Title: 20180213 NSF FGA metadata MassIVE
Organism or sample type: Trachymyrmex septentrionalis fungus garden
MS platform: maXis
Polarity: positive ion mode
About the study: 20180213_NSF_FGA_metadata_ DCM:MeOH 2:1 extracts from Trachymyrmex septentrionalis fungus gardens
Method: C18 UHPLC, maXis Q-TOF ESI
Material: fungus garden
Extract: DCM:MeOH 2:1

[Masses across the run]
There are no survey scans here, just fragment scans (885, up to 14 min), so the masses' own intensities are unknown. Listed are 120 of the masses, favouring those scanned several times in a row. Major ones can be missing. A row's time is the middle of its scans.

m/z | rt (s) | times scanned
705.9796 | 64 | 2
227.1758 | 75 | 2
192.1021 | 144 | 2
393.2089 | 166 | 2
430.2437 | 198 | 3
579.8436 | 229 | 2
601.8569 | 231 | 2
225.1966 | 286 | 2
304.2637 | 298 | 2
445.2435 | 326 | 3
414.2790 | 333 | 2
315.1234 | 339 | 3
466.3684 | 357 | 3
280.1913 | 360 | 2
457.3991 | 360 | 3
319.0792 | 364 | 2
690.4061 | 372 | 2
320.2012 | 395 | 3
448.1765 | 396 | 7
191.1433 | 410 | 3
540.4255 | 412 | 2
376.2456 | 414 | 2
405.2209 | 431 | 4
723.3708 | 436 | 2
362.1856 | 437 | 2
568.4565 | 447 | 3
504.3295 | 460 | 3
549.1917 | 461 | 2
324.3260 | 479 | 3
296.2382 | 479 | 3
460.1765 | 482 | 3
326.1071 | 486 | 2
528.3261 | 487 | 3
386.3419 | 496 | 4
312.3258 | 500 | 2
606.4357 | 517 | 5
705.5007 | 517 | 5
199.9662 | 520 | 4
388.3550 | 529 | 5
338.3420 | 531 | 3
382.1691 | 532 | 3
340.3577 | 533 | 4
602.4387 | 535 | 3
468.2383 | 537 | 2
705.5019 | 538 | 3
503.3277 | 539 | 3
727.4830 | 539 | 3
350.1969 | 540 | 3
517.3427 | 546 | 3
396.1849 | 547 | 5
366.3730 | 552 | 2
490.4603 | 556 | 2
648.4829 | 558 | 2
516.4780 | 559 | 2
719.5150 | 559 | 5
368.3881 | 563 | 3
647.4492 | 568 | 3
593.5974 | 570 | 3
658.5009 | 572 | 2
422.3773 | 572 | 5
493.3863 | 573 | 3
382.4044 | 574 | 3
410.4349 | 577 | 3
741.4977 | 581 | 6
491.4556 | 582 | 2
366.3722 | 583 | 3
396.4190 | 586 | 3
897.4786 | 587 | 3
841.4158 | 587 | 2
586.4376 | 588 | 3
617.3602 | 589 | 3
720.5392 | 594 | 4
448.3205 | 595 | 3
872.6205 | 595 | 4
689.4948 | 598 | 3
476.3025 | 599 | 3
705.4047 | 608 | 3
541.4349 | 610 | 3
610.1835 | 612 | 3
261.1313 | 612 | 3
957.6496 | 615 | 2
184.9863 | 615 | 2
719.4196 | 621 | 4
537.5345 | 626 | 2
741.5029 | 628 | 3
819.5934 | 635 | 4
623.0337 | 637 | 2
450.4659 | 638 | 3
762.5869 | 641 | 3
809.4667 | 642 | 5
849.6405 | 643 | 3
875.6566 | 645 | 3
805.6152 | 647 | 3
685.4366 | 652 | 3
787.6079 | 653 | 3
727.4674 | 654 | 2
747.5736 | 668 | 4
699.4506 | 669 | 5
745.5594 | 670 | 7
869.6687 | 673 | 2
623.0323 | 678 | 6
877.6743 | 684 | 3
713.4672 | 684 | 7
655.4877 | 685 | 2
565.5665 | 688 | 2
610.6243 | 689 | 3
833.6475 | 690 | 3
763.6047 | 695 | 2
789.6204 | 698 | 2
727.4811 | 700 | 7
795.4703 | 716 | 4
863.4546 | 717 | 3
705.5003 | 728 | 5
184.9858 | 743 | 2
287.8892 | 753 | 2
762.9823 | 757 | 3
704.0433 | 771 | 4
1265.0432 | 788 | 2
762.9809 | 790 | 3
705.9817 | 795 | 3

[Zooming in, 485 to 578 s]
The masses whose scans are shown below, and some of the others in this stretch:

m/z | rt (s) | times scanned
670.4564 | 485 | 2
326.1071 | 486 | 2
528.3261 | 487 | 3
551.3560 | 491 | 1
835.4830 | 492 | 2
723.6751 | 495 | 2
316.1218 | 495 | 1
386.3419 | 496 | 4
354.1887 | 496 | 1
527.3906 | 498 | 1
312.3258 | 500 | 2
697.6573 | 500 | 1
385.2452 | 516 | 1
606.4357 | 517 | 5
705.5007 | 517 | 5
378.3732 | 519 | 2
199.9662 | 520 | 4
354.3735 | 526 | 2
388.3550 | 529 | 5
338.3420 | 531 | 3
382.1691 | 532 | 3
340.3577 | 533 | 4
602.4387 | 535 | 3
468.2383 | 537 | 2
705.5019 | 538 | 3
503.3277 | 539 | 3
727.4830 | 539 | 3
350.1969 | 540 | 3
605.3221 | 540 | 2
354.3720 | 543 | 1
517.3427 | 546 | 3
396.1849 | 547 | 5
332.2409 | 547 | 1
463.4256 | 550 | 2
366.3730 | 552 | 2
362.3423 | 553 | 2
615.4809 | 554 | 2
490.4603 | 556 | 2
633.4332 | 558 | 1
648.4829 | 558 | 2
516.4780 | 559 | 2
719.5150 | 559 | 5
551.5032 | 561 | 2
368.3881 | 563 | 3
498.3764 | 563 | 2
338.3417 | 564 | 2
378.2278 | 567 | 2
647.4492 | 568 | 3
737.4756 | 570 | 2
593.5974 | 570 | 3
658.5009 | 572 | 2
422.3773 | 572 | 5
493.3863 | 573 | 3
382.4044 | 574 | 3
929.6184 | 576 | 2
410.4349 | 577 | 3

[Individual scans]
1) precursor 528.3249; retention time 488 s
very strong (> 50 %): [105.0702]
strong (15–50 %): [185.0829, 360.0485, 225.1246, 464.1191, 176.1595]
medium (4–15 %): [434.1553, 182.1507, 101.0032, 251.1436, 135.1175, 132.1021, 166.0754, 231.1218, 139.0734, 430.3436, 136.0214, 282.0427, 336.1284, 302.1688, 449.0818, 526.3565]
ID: Small ions: 135.1175 C10H15+, 105.0702 C8H9+. No confident formula. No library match.

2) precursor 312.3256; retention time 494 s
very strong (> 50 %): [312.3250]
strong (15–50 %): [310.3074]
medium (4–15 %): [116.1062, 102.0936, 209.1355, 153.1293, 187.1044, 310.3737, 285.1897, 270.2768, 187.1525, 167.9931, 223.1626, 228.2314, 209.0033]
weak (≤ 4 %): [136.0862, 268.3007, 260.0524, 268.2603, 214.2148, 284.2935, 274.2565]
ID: Best ion formula, uncertain: C20H42NO+.

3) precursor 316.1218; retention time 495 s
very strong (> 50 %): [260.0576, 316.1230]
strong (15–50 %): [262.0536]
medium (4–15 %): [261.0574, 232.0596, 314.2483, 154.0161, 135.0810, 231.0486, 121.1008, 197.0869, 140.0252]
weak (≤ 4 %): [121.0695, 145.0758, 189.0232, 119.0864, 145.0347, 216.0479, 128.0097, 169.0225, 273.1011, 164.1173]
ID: Tentatively Bumetrizole, Cc1cc(-n2nc3ccc(Cl)cc3n2)c(O)c(C(C)(C)C)c1 (C17H18ClN3O, [M+H]+). Confidence 0.62.
Ranked candidates for C17H18ClN3O [M+H]+: Bumetrizole, Cc1cc(-n2nc3ccc(Cl)cc3n2)c(O)c(C(C)(C)C)c1 (62%) | other (38%)
Annotated peaks: 316.1230 C17H19ClN3O+ (precursor) | 260.0576 C13H11ClN3O+ (loss of C4H8) | 154.0161 C6H5ClN3+ | 135.0810 C9H11O+ | 121.1008 C9H13+

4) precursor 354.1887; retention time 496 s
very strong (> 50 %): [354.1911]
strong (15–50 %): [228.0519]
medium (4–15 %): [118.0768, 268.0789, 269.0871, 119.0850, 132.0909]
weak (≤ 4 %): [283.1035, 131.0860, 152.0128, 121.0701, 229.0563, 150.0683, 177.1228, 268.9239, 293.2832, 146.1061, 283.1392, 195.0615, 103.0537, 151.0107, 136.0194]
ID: Small ions: 131.0860 C10H11+, 119.0850 C9H11+, 103.0537 C8H7+. No confident formula. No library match.

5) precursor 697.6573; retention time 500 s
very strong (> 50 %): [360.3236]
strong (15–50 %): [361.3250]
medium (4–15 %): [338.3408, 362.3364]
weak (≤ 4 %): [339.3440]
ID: Best ion formula, uncertain: C44H86N2NaO2+. Another ion of the same compound would help confirm this. Confidence 0.71.
Annotated peaks: 362.3364 C22H45NNaO+ | 338.3408 C22H44NO+

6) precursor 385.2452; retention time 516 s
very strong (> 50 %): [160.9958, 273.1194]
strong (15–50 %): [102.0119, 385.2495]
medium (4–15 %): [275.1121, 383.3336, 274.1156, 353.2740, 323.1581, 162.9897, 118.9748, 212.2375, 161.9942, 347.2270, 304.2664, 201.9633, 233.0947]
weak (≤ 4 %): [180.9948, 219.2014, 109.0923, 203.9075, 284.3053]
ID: Ion C19H37N4S2+, likely [M+H]+ of C19H36N4S2; structure open. Confidence 0.80.
Ranked candidates for C19H36N4S2 [M+H]+: 4,6-bis(octylsulfanyl)-1,3,5-triazin-2-amine, CCCCCCCCSc1nc(N)nc(SCCCCCCCC)n1 (23%) | 6-(dioctylamino)-1H-1,3,5-triazine-2,4-dithione, CCCCCCCCN(CCCCCCCC)c1nc(=S)[nH]c(=S)[nH]1 (9%) | CCCCC(CC)CSc1nc(N)nc(SCC(CC)CCCC)n1 (in silico) (7%) | 6-[bis(2-ethylhexyl)amino]-1H-1,3,5-triazine-2,4-dithione, CCCCC(CC)CN(CC(CC)CCCC)c1nc(=S)[nH]c(=S)[nH]1 (3%) | other (58%)
Annotated peaks: 353.2740 C19H37N4S+ (loss of S) | 347.2270 C16H35N4S2+ (loss of C3H2) | 273.1194 C11H21N4S2+ | 212.2375 C14H30N+

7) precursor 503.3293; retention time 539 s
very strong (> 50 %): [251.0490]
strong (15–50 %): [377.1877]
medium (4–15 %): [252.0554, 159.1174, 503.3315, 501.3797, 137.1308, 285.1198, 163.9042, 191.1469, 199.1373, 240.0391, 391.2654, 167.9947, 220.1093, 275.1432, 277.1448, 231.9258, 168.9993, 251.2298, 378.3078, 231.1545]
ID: Best ion formula, uncertain: C30H48O4P+.

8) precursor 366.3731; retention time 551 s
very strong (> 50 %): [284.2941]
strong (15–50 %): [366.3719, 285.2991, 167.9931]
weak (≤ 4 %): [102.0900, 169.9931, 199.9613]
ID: Best ion formula, uncertain: C24H48NO+. This scan alone may not settle the call. Confidence 0.78.
Annotated peaks: 366.3719 C24H48NO+ (precursor) | 284.2941 C18H38NO+ (loss of C6H10)

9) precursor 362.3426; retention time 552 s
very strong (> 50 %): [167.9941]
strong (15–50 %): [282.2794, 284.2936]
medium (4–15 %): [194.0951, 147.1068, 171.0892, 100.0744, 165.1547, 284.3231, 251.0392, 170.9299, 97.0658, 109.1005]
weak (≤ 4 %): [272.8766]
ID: The ion is C24H44NO+. This scan alone may not settle the call. Much of the strong signal is not assigned to this ion.

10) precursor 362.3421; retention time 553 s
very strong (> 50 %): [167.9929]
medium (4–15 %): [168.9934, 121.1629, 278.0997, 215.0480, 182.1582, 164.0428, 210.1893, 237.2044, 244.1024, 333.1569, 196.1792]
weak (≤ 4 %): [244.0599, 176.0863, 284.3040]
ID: The ion is C24H44NO+. This scan alone may not settle the call. Much of the strong signal is not assigned to this ion.

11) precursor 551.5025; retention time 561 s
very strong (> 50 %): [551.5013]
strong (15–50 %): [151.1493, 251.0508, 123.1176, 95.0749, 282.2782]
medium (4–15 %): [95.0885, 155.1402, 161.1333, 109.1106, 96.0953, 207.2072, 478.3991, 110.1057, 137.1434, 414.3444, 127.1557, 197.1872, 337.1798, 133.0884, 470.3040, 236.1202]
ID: Best ion formula, uncertain: C35H67O4+.

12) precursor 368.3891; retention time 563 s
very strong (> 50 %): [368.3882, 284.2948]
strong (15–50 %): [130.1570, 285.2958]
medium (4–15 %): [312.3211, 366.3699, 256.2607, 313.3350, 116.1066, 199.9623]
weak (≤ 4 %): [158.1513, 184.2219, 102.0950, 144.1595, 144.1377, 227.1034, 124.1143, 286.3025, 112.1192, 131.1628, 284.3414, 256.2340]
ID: Ion C24H50NO+, likely [M+H]+ of C24H49NO; structure open. This scan alone may not settle the call. Confidence 0.75.
Ranked candidates for C24H49NO [M+H]+: N-hexyloctadecanamide, CCCCCCCCCCCCCCCCCC(=O)NCCCCCC (30%) | N-butylicosanamide, CCCCCCCCCCCCCCCCCCCC(=O)NCCCC (4%) | N-(3,3-dimethylbutyl)octadecanamide, CCCCCCCCCCCCCCCCCC(=O)NCCC(C)(C)C (3%) | other (63%)
Annotated peaks: 368.3882 C24H50NO+ (precursor) | 284.2948 C18H38NO+ (loss of C6H12) | 116.1066 C6H14NO+

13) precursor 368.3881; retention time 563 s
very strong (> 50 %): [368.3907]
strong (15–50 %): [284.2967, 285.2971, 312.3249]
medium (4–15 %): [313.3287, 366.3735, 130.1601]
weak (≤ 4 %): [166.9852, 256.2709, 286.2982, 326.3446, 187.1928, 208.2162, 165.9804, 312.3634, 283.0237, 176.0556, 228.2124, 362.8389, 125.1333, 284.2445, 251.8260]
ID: The ion is C24H50NO+. This scan alone may not settle the call.

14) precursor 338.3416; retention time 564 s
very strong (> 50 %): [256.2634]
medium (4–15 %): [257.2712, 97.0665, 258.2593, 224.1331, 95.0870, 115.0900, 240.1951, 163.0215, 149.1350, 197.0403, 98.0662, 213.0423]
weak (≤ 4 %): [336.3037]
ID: Best ion formula, uncertain: C22H44NO+. Confidence 0.68.
Ranked candidates for C22H43NO [M+H]+: N-cyclohexylhexadecanamide, CCCCCCCCCCCCCCCC(=O)NC1CCCCC1 (17%) | other (83%)
Annotated peaks: 256.2634 C16H34NO+ (loss of C6H10)

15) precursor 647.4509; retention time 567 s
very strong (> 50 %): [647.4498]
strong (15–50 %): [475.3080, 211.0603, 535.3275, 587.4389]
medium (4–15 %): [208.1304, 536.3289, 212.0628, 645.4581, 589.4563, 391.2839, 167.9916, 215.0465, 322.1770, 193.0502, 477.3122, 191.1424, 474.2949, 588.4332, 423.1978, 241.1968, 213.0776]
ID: Best ion formula, uncertain: C36H64NaO8+. This scan alone may not settle the call.

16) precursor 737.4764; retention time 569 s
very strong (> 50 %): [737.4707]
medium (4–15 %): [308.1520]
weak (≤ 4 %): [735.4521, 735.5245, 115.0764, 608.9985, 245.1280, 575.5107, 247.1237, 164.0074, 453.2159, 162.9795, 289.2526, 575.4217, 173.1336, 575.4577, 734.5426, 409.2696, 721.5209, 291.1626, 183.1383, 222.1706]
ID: Precursor loses C6H10O5 to 575.4217. Small ions: 115.0764 C6H11O2+. No confident formula. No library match.

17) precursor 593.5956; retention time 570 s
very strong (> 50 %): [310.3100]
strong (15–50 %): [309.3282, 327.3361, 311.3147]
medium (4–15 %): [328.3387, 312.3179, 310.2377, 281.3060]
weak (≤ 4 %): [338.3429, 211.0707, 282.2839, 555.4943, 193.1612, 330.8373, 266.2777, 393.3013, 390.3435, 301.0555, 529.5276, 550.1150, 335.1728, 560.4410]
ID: Ion C38H77N2O2+, likely [M+H]+ of C38H76N2O2; structure open. This scan alone may not settle the call. Confidence 0.70.
Ranked candidates for C38H76N2O2 [M+H]+: CCCCCCCCCCCCCCCCCC(=O)NCCNC(=O)CCCCCCCCCCCCCCCCC (27%) | CC(C)CCCCCCCCCCCCCCC(=O)NCCNC(=O)CCCCCCCCCCCCCCC(C)C (5%) | other (68%)
Annotated peaks: 327.3361 C20H43N2O+ | 310.3100 C20H40NO+ | 309.3282 C20H41N2+

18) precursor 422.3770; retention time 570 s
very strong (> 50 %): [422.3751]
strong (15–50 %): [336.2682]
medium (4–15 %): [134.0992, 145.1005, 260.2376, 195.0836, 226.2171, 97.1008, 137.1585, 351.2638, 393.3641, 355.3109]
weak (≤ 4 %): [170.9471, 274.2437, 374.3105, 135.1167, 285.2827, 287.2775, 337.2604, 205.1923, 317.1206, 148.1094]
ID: Best ion formula, uncertain: C30H48N+.

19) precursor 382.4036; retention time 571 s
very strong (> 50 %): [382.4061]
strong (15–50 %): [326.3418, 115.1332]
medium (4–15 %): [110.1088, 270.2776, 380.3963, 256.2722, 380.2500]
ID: Best ion formula, uncertain: C25H52NO+. Confidence 0.73.
Annotated peaks: 382.4061 C25H52NO+ (precursor) | 326.3418 C21H44NO+ (loss of C4H8) | 270.2776 C17H36NO+

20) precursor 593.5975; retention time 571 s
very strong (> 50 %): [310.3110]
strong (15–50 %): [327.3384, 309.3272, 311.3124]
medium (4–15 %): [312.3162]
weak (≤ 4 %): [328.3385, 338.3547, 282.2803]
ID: [M+H]+ of C38H76N2O2; probably CCCCCCCCCCCCCCCCCC(=O)NCCNC(=O)CCCCCCCCCCCCCCCCC or a near isomer. Confidence 0.75.
Annotated peaks: 327.3384 C20H43N2O+ | 310.3110 C20H40NO+ | 309.3272 C20H41N2+

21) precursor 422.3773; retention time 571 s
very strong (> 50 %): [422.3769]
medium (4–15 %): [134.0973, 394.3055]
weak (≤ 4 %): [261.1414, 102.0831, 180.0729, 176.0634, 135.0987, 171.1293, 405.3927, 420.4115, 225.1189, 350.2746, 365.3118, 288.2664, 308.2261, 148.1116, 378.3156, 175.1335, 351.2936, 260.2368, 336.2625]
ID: Best ion formula, uncertain: C30H48N+.

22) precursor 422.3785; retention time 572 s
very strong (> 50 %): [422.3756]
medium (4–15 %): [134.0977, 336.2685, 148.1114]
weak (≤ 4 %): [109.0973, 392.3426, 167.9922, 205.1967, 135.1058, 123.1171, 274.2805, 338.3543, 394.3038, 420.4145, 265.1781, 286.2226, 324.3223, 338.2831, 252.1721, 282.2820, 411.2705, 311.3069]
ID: Best ion formula, uncertain: C30H48N+.

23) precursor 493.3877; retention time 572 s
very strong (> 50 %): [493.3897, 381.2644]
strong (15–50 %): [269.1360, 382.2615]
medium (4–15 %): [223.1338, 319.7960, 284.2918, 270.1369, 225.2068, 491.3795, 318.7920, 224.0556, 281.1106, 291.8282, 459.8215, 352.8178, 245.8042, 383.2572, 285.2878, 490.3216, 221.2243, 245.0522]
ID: Best ion formula, uncertain: C28H54NaO5+. This scan alone may not settle the call.

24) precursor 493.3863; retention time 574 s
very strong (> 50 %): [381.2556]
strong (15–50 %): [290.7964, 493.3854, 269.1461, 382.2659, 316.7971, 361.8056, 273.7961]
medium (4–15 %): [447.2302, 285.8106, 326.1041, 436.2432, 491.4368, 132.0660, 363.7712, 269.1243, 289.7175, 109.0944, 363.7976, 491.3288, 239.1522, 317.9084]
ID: Best ion formula, uncertain: C28H54NaO5+. This scan alone may not settle the call. Much of the strong signal is not assigned to this ion.

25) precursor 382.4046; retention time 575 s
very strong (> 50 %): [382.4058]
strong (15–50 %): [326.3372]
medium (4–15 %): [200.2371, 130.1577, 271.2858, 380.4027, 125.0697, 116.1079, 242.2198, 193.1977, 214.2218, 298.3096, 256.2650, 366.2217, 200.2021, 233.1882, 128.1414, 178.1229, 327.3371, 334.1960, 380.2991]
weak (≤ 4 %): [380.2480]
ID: The ion is C25H52NO+. This scan alone may not settle the call.

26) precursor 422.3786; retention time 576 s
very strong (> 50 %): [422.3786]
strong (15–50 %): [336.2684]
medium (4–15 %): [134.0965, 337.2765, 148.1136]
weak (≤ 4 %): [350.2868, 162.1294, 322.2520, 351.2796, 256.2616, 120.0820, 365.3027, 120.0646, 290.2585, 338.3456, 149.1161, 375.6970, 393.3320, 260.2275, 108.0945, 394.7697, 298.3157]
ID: Best ion formula, uncertain: C30H48N+. This scan alone may not settle the call. Confidence 0.83.
Annotated peaks: 422.3786 C30H48N+ (precursor) | 336.2684 C24H34N+ (loss of C6H14) | 322.2520 C23H32N+ | 134.0965 C9H12N+

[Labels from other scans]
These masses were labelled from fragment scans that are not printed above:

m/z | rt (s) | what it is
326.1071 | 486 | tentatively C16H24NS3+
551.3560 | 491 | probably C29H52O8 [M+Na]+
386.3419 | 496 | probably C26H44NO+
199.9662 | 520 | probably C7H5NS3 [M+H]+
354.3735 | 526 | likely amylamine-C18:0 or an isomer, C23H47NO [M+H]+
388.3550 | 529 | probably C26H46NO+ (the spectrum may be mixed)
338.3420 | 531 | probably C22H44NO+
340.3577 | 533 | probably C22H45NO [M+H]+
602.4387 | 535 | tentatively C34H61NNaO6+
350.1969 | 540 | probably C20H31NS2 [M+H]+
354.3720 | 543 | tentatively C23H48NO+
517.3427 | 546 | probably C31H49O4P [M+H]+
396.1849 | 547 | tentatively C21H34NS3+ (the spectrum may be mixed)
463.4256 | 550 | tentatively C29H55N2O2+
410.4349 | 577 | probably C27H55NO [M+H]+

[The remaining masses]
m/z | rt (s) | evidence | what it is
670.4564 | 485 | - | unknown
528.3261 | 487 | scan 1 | unknown
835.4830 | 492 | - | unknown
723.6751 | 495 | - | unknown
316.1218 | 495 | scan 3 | tentatively Bumetrizole, C17H18ClN3O [M+H]+, usually a lab contaminant
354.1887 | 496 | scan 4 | unknown
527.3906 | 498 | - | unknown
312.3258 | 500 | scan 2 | tentatively C20H42NO+
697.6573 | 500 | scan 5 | tentatively C44H86N2NaO2+
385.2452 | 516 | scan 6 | probably C19H36N4S2 [M+H]+
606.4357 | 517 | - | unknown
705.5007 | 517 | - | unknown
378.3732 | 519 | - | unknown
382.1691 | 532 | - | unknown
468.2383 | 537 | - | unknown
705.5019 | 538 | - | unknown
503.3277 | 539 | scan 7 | tentatively C30H48O4P+
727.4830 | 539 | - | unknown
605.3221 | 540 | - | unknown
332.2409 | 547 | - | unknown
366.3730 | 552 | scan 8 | tentatively C24H48NO+
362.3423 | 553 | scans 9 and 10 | probably C24H44NO+ (the spectrum may be mixed)
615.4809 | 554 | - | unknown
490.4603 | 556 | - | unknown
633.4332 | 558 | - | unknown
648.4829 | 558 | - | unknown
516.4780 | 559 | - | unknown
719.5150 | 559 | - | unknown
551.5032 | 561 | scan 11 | tentatively C35H67O4+
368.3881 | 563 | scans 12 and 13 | probably C24H49NO [M+H]+
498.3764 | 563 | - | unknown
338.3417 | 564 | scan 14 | tentatively C22H44NO+
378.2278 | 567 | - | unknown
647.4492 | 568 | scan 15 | tentatively C36H64NaO8+
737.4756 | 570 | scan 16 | unknown
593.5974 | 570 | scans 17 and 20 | likely CCCCCCCCCCCCCCCCCC(=O)NCCNC(=O)CCCCCCCCCCCCCCCCC or an isomer, C38H76N2O2 [M+H]+, usually a lab contaminant
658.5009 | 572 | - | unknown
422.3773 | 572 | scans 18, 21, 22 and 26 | tentatively C30H48N+
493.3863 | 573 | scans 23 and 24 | tentatively C28H54NaO5+
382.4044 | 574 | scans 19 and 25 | tentatively C25H52NO+
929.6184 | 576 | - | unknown